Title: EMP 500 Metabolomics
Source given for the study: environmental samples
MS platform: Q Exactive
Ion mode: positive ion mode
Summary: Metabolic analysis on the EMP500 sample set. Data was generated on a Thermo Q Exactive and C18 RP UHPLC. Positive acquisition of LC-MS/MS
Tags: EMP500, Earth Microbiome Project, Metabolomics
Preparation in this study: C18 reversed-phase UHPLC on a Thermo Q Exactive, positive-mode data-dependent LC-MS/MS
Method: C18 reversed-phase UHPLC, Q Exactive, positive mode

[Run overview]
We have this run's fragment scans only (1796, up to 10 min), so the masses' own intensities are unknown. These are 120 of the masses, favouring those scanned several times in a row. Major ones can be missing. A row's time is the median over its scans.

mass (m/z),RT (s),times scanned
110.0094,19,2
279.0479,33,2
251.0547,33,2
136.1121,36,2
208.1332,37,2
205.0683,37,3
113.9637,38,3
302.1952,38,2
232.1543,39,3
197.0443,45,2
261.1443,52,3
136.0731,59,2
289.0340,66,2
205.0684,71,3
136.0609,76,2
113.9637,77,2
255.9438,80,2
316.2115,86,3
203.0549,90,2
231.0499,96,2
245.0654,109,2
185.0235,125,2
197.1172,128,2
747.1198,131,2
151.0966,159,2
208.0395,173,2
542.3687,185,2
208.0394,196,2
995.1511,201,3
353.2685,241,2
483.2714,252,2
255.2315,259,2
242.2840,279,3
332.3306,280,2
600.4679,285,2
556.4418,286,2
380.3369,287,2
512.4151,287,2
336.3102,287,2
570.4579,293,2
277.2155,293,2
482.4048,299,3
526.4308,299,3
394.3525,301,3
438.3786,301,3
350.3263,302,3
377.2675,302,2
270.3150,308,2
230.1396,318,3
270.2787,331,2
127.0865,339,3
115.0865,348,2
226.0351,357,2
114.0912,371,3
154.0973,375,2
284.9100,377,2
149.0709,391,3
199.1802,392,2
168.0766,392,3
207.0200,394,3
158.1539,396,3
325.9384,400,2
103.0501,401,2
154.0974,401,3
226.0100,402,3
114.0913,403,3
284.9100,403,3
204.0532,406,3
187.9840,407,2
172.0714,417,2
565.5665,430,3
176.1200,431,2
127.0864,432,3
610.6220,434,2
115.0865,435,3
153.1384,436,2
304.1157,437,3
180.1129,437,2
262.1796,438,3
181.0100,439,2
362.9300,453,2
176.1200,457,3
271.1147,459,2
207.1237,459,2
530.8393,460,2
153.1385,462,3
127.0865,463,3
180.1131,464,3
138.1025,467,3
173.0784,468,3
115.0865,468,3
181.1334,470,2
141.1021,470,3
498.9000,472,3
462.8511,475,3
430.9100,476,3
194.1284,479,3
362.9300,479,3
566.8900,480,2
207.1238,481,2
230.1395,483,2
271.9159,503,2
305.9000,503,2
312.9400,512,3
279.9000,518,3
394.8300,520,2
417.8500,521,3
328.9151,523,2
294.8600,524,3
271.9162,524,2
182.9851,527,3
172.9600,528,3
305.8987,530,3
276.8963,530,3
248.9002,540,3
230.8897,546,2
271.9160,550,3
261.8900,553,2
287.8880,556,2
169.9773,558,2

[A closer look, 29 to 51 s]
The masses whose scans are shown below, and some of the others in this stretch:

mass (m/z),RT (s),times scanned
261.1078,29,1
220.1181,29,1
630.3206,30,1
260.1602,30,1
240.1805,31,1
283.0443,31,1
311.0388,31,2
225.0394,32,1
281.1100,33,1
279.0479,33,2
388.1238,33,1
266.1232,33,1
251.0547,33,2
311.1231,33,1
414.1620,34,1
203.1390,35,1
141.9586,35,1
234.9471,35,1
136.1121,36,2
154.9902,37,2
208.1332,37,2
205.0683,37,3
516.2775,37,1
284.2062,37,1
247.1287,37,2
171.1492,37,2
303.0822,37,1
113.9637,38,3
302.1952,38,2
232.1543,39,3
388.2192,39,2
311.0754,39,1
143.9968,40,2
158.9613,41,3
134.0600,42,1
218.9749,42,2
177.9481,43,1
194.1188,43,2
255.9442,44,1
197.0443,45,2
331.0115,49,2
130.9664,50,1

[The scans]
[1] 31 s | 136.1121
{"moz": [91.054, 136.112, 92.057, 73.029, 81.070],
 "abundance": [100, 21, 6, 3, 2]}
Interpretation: Composition C9H14N+; not identified further. Class: Benzene and substituted derivatives.
Fragment ions:
91.054 C7H7+ loss of C2H7N
136.112 C9H14N+ (precursor)

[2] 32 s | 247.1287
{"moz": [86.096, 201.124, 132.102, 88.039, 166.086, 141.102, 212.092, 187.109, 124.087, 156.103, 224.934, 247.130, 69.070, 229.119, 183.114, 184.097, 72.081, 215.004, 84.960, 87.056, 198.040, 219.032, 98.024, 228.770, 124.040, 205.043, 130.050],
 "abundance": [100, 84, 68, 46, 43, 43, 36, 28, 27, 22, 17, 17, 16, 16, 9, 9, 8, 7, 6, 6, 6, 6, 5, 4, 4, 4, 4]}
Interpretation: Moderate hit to aspartylleucine, C(N)(CC(=O)O)C(=O)NC(CC(C)C)C(=O)O; C10H18N2O5 as [M+H]+. The formula is firmer than the structure. Compound class: Carboxylic acids and derivatives.
Fragment ions:
69.070 C5H9+ loss of C5H10N2O5
72.081 C4H10N+ loss of C6H9NO5
86.096 C5H12N+ loss of C5H7NO5
87.056 C3H7N2O+ loss of C7H12O4
88.039 C3H6NO2+ loss of C7H13NO3
98.024 C4H4NO2+ loss of C6H15NO3
124.040 C6H6NO2+
132.102 C6H14NO2+ loss of C4H5NO3
141.102 C7H13N2O+ loss of C3H6O4
156.103 C8H14NO2+ loss of C2H5NO3
166.086 C9H12NO2+
183.114 C9H15N2O2+ loss of CH2O2 + H2O
184.097 C9H14NO3+ loss of CH5NO2
187.109 C8H15N2O3+ loss of C2H4O2
201.124 C9H17N2O3+ loss of CH2O2
212.092 C10H14NO4+ loss of H2O + NH3
229.119 C10H17N2O4+ loss of H2O
247.130 C10H19N2O5+ (precursor)

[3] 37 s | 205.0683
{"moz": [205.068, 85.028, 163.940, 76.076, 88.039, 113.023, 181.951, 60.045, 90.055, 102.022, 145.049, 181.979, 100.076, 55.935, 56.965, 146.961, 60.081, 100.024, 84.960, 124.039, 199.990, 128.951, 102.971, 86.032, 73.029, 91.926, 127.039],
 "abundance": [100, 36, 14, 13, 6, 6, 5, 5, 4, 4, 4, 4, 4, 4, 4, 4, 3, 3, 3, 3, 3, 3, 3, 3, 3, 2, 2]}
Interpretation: Tentative composition C6H14NaO6+. A better scan would help confirm this.

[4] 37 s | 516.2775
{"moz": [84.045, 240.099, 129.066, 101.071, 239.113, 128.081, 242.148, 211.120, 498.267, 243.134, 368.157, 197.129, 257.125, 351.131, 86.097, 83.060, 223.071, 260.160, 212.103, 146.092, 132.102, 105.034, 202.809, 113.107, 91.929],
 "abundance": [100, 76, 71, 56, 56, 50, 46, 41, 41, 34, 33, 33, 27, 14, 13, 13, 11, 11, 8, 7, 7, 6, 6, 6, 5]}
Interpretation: C21H38N7O8+; most likely C21H37N7O8 as [M+H]+. No structure assigned. Class: Polypeptides.
Structure candidates for C21H37N7O8 [M+H]+, most likely first:
CC(C)CC(NC(=O)C(CCC(N)=O)NC(=O)C(CCC(N)=O)NC(=O)C(N)CCC(N)=O)C(=O)O (in silico), p=7%
CCC(C)C(NC(=O)C(CCC(N)=O)NC(=O)C(CCC(N)=O)NC(=O)C(N)CCC(N)=O)C(=O)O (in silico), p=5%
something else, p=88%
Fragment ions:
83.060 C4H7N2+
84.045 C4H6NO+
86.097 C5H12N+
101.071 C4H9N2O+
105.034 C7H5O+
113.107 C6H13N2+
128.081 C5H10N3O+
129.066 C5H9N2O2+
132.102 C6H14NO2+
146.092 C5H12N3O2+
197.129 C10H17N2O2+
211.120 C9H15N4O2+
212.103 C9H14N3O3+
223.071 C10H11N2O4+
242.148 C9H18N6O2+•
257.125 C10H17N4O4+
260.160 C11H22N3O4+
351.131 C17H21NO7+•
368.157 C15H22N5O6+ loss of C6H16N2O2
498.267 C21H36N7O7+ loss of H2O

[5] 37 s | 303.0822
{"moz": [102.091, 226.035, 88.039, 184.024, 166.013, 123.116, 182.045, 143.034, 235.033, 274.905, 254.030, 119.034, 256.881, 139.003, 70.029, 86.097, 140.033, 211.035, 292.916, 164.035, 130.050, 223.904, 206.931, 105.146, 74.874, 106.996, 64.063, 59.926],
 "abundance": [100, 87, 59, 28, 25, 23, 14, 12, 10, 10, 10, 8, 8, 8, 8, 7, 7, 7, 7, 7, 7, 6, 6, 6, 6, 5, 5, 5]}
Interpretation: C11H15N2O8+; most likely C11H14N2O8 as [M+H]+. No structure assigned. Class: Carboxylic acids and derivatives.
Fragment ions:
70.029 C3H4NO+
86.097 C5H12N+
88.039 C3H6NO2+
102.091 C5H12NO+
119.034 C4H7O4+ loss of C7H8N2O4
123.116 C9H15+ loss of C2N2O8
130.050 C5H8NO3+ loss of C6H7NO5
143.034 C6H7O4+ loss of C5H8N2O4
164.035 C8H6NO3+ loss of C3H9NO5
166.013 C7H4NO4+ loss of C4H11NO4
182.045 C8H8NO4+ loss of C3H7NO4
184.024 C7H6NO5+ loss of C4H9NO3
211.035 C8H7N2O5+ loss of C3H8O3
226.035 C9H8NO6+ loss of C2H7NO2
235.033 C7H9NO8+•
254.030 C10H8NO7+

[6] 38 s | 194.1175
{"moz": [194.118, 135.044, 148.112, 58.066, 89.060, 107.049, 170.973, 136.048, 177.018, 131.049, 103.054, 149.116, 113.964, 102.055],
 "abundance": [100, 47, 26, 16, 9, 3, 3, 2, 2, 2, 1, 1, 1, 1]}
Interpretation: Tentative composition C11H16NO2+.
Structure candidates for C11H16NO2 [M]+, most likely first:
(3-carboxyphenyl)methyl-trimethylazanium, C[N+](C)(C)Cc1cccc(C(=O)O)c1, p=39%
(4-carboxyphenyl)methyl-trimethylazanium, C[N+](C)(C)Cc1ccc(C(=O)O)cc1, p=5%
something else, p=56%
Fragment ions:
58.066 C3H8N+ loss of C8H8O2
107.049 C7H7O+ loss of C4H9NO
135.044 C8H7O2+ loss of C3H9N
148.112 C10H14N+ loss of CH2O2
194.118 C11H16NO2+ (precursor)

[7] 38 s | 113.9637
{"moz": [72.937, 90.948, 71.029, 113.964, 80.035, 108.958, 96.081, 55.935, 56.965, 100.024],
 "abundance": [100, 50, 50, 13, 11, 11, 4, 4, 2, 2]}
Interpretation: Reads as iron adduct ion (FeC2H4NO+).

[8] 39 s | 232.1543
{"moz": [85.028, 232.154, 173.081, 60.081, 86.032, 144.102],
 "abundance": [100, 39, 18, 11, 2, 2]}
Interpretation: [M]+ of CAR 4:0, C11H22NO4; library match, given at the level the spectrum supports. Branching and the place of the chain on the backbone are not determined. (acylcarnitine).
Fragment ions:
60.081 C3H10N+ loss of C8H12O4
85.028 C4H5O2+ loss of C7H17NO2
144.102 C7H14NO2+ loss of C4H8O2
173.081 C8H13O4+ loss of C3H9N
232.154 C11H22NO4+ (precursor)

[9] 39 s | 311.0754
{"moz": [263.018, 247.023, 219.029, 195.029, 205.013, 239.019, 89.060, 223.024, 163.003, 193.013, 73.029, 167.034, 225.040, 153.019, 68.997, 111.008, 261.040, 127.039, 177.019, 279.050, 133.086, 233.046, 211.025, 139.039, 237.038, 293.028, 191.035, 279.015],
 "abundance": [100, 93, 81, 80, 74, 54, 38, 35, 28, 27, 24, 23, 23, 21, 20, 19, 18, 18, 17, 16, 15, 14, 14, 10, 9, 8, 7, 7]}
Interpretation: C14H15O8+; most likely C14H14O8 as [M+H]+. No structure assigned.
Fragment ions:
68.997 C3HO2+
73.029 C3H5O2+
89.060 C4H9O2+
111.008 C5H3O3+
127.039 C6H7O3+ loss of C8H8O5
139.039 C7H7O3+ loss of C7H8O5
153.019 C7H5O4+ loss of C7H10O4
167.034 C8H7O4+ loss of C6H8O4
177.019 C9H5O4+ loss of C5H10O4
191.035 C10H7O4+ loss of C4H8O4
193.013 C9H5O5+ loss of C5H10O3
195.029 C9H7O5+ loss of C5H8O3
211.025 C9H7O6+ loss of C5H8O2
219.029 C11H7O5+ loss of C3H8O3
223.024 C10H7O6+ loss of C4H8O2
225.040 C10H9O6+ loss of C4H6O2
237.038 C11H9O6+ loss of C3H6O2
239.019 C10H7O7+ loss of C4H8O
247.023 C12H7O6+
261.040 C13H9O6+
263.018 C12H7O7+
279.050 C13H11O7+ loss of CH4O

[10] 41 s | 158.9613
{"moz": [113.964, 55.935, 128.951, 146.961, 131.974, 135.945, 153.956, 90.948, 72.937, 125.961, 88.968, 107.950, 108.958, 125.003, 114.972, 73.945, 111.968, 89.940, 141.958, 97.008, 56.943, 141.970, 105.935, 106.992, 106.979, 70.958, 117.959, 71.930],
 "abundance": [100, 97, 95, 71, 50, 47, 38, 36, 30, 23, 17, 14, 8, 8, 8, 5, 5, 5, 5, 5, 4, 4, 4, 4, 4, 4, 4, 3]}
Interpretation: Reads as salt cluster ion.

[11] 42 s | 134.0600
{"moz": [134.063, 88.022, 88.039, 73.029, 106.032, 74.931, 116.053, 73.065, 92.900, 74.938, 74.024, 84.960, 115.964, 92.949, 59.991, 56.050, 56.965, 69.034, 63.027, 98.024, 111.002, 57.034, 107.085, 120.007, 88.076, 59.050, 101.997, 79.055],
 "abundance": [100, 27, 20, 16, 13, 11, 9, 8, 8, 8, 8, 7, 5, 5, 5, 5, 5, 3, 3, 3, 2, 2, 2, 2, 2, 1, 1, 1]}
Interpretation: By mass alone: 79.055 C6H7+, 69.034 C4H5O+, 59.050 C3H7O+, 57.034 C3H5O+, 56.050 C3H6N+.

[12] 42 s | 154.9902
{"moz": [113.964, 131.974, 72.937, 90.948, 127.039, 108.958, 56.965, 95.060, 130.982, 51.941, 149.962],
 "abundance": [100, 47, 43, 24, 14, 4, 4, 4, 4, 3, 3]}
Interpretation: Reads as inorganic or metal-containing ion.

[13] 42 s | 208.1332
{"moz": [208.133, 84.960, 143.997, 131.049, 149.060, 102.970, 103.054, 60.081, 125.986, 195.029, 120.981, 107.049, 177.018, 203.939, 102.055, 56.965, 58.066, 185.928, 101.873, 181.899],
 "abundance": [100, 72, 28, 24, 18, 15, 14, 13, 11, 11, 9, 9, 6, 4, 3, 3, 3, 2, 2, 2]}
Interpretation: Composition C12H18NO2+; not identified further.

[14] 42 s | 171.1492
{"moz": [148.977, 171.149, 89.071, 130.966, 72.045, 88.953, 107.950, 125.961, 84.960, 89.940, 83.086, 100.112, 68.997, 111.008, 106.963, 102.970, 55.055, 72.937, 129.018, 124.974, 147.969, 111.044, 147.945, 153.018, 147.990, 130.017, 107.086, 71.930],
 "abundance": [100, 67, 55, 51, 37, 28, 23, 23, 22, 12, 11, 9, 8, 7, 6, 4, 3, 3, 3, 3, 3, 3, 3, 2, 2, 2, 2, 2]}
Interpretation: Tentative composition C9H19N2O+. Some main peaks are unassigned, so the spectrum may be mixed.

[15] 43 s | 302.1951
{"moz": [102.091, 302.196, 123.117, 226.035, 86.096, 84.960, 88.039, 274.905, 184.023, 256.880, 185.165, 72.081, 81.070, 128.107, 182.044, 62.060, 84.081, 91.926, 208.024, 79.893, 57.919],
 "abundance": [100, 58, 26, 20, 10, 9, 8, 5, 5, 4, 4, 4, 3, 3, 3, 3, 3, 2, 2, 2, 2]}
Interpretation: [M+H]+ of C15H27NO5; best candidate, uncertain: CC1(C)CC(OC(=O)CCC(=O)O)CC(C)(C)N1CCO.
Structure candidates for C15H27NO5 [M+H]+, most likely first:
CC1(C)CC(OC(=O)CCC(=O)O)CC(C)(C)N1CCO, p=61%
CC1(C)CC(O)CC(C)(C)N1CCOC(=O)CCC(=O)O, p=5%
CCON1C(C)(C)CC(OC(=O)CCC(=O)O)CC1(C)C, p=4%
CC(O)N1C(C)(C)CC(OC(=O)CCC(=O)O)CC1(C)C, p=3%
something else, p=27%
Fragment ions:
86.096 C5H12N+
88.039 C3H6NO2+
102.091 C5H12NO+
123.117 C9H15+ loss of C6H13NO5
302.196 C15H28NO5+ (precursor)

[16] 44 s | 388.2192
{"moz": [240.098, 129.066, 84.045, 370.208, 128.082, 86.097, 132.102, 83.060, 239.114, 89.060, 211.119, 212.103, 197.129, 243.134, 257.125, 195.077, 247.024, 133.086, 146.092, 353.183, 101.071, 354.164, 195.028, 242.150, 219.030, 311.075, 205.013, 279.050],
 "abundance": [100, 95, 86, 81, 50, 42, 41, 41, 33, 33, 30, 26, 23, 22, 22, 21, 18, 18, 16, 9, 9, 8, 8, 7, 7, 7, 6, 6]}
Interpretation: C16H30N5O6+; most likely C16H29N5O6 as [M+H]+. No structure assigned.
Structure candidates for C16H29N5O6 [M+H]+, most likely first:
Gln-Gln-Leu, CC(C)CC(NC(=O)C(CCC(N)=O)NC(=O)C(N)CCC(N)=O)C(=O)O, p=28%
Gln-Gln-Ile, CCC(C)C(NC(=O)C(CCC(N)=O)NC(=O)C(N)CCC(N)=O)C(=O)O, p=15%
something else, p=57%
Fragment ions:
83.060 C4H7N2+
84.045 C4H6NO+
86.097 C5H12N+
89.060 C4H9O2+
101.071 C4H9N2O+
128.082 C5H10N3O+
129.066 C5H9N2O2+
132.102 C6H14NO2+
133.086 C6H13O3+
146.092 C5H12N3O2+
195.028 C9H7O5+
195.077 C9H11N2O3+ loss of C7H19N3O3
197.129 C10H17N2O2+ loss of C6H13N3O4
211.119 C9H15N4O2+ loss of C7H15NO4
212.103 C9H14N3O3+ loss of C7H16N2O3
239.114 C10H15N4O3+ loss of C6H15NO3
240.098 C10H14N3O4+ loss of C6H16N2O2
242.150 C11H20N3O3+ loss of C5H10N2O3
243.134 C11H19N2O4+ loss of C5H11N3O2
257.125 C10H17N4O4+ loss of C6H13NO2
353.183 C16H25N4O5+ loss of H2O + NH3
370.208 C16H28N5O5+ loss of H2O

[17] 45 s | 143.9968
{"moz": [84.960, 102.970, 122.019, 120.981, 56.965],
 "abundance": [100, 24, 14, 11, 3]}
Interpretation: Reads as inorganic or metal-containing ion.

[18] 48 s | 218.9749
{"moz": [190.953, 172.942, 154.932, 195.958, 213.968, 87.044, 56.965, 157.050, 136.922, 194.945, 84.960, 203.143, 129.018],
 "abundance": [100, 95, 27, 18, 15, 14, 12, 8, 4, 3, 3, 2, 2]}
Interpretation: Reads as inorganic or metal-containing ion.

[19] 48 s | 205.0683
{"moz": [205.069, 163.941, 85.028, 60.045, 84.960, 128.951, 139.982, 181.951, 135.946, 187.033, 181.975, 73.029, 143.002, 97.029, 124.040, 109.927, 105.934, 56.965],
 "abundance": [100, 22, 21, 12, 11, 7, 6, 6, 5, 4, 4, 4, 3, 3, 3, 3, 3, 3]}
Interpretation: Tentative composition C6H14NaO6+.

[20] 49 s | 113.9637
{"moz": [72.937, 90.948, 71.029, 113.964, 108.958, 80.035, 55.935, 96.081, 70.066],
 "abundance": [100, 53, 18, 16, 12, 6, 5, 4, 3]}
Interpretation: Reads as iron adduct ion (FeC2H4NO+).

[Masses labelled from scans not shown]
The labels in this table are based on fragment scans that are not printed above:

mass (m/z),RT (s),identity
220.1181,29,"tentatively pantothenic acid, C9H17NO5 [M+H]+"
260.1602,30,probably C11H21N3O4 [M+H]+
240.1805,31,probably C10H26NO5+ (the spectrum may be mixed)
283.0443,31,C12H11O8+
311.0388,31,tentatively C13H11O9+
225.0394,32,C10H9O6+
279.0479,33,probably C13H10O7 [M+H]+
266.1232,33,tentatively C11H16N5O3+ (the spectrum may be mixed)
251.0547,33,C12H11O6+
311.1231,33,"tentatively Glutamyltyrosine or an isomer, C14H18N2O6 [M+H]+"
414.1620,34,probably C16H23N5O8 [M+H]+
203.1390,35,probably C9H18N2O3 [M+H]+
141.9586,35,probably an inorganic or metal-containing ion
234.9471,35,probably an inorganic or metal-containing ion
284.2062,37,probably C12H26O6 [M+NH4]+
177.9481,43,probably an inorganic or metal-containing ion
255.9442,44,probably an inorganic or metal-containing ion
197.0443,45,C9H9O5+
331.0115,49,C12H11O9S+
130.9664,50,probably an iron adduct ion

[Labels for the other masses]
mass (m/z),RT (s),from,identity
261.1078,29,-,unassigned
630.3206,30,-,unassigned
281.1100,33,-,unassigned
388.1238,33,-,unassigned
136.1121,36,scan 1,C9H14N+
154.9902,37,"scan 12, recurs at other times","probably an inorganic or metal-containing ion (perhaps background, or a peak's tail)"
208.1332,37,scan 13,probably C12H18NO2+
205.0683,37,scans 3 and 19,tentatively C6H14NaO6+
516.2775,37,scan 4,probably C21H37N7O8 [M+H]+
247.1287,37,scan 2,"tentatively aspartylleucine or an isomer, C10H18N2O5 [M+H]+"
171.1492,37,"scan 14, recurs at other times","tentatively C9H19N2O+ (the spectrum may be mixed) (perhaps background, or a peak's tail)"
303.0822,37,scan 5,probably C11H14N2O8 [M+H]+
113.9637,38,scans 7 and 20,probably an iron adduct ion
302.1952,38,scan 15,"tentatively CC1(C)CC(OC(=O)CCC(=O)O)CC(C)(C)N1CCO, C15H27NO5 [M+H]+, usually a lab contaminant"
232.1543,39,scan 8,"putatively CAR 4:0, C11H22NO4 [M]+"
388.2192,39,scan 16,probably C16H29N5O6 [M+H]+
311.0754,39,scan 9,probably C14H14O8 [M+H]+
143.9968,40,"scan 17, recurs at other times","probably an inorganic or metal-containing ion (perhaps background, or a peak's tail)"
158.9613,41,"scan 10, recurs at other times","probably a salt cluster ion (perhaps background, or a peak's tail)"
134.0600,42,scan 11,unassigned
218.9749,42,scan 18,probably an inorganic or metal-containing ion
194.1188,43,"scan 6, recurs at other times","tentatively C11H16NO2+ (perhaps background, or a peak's tail)"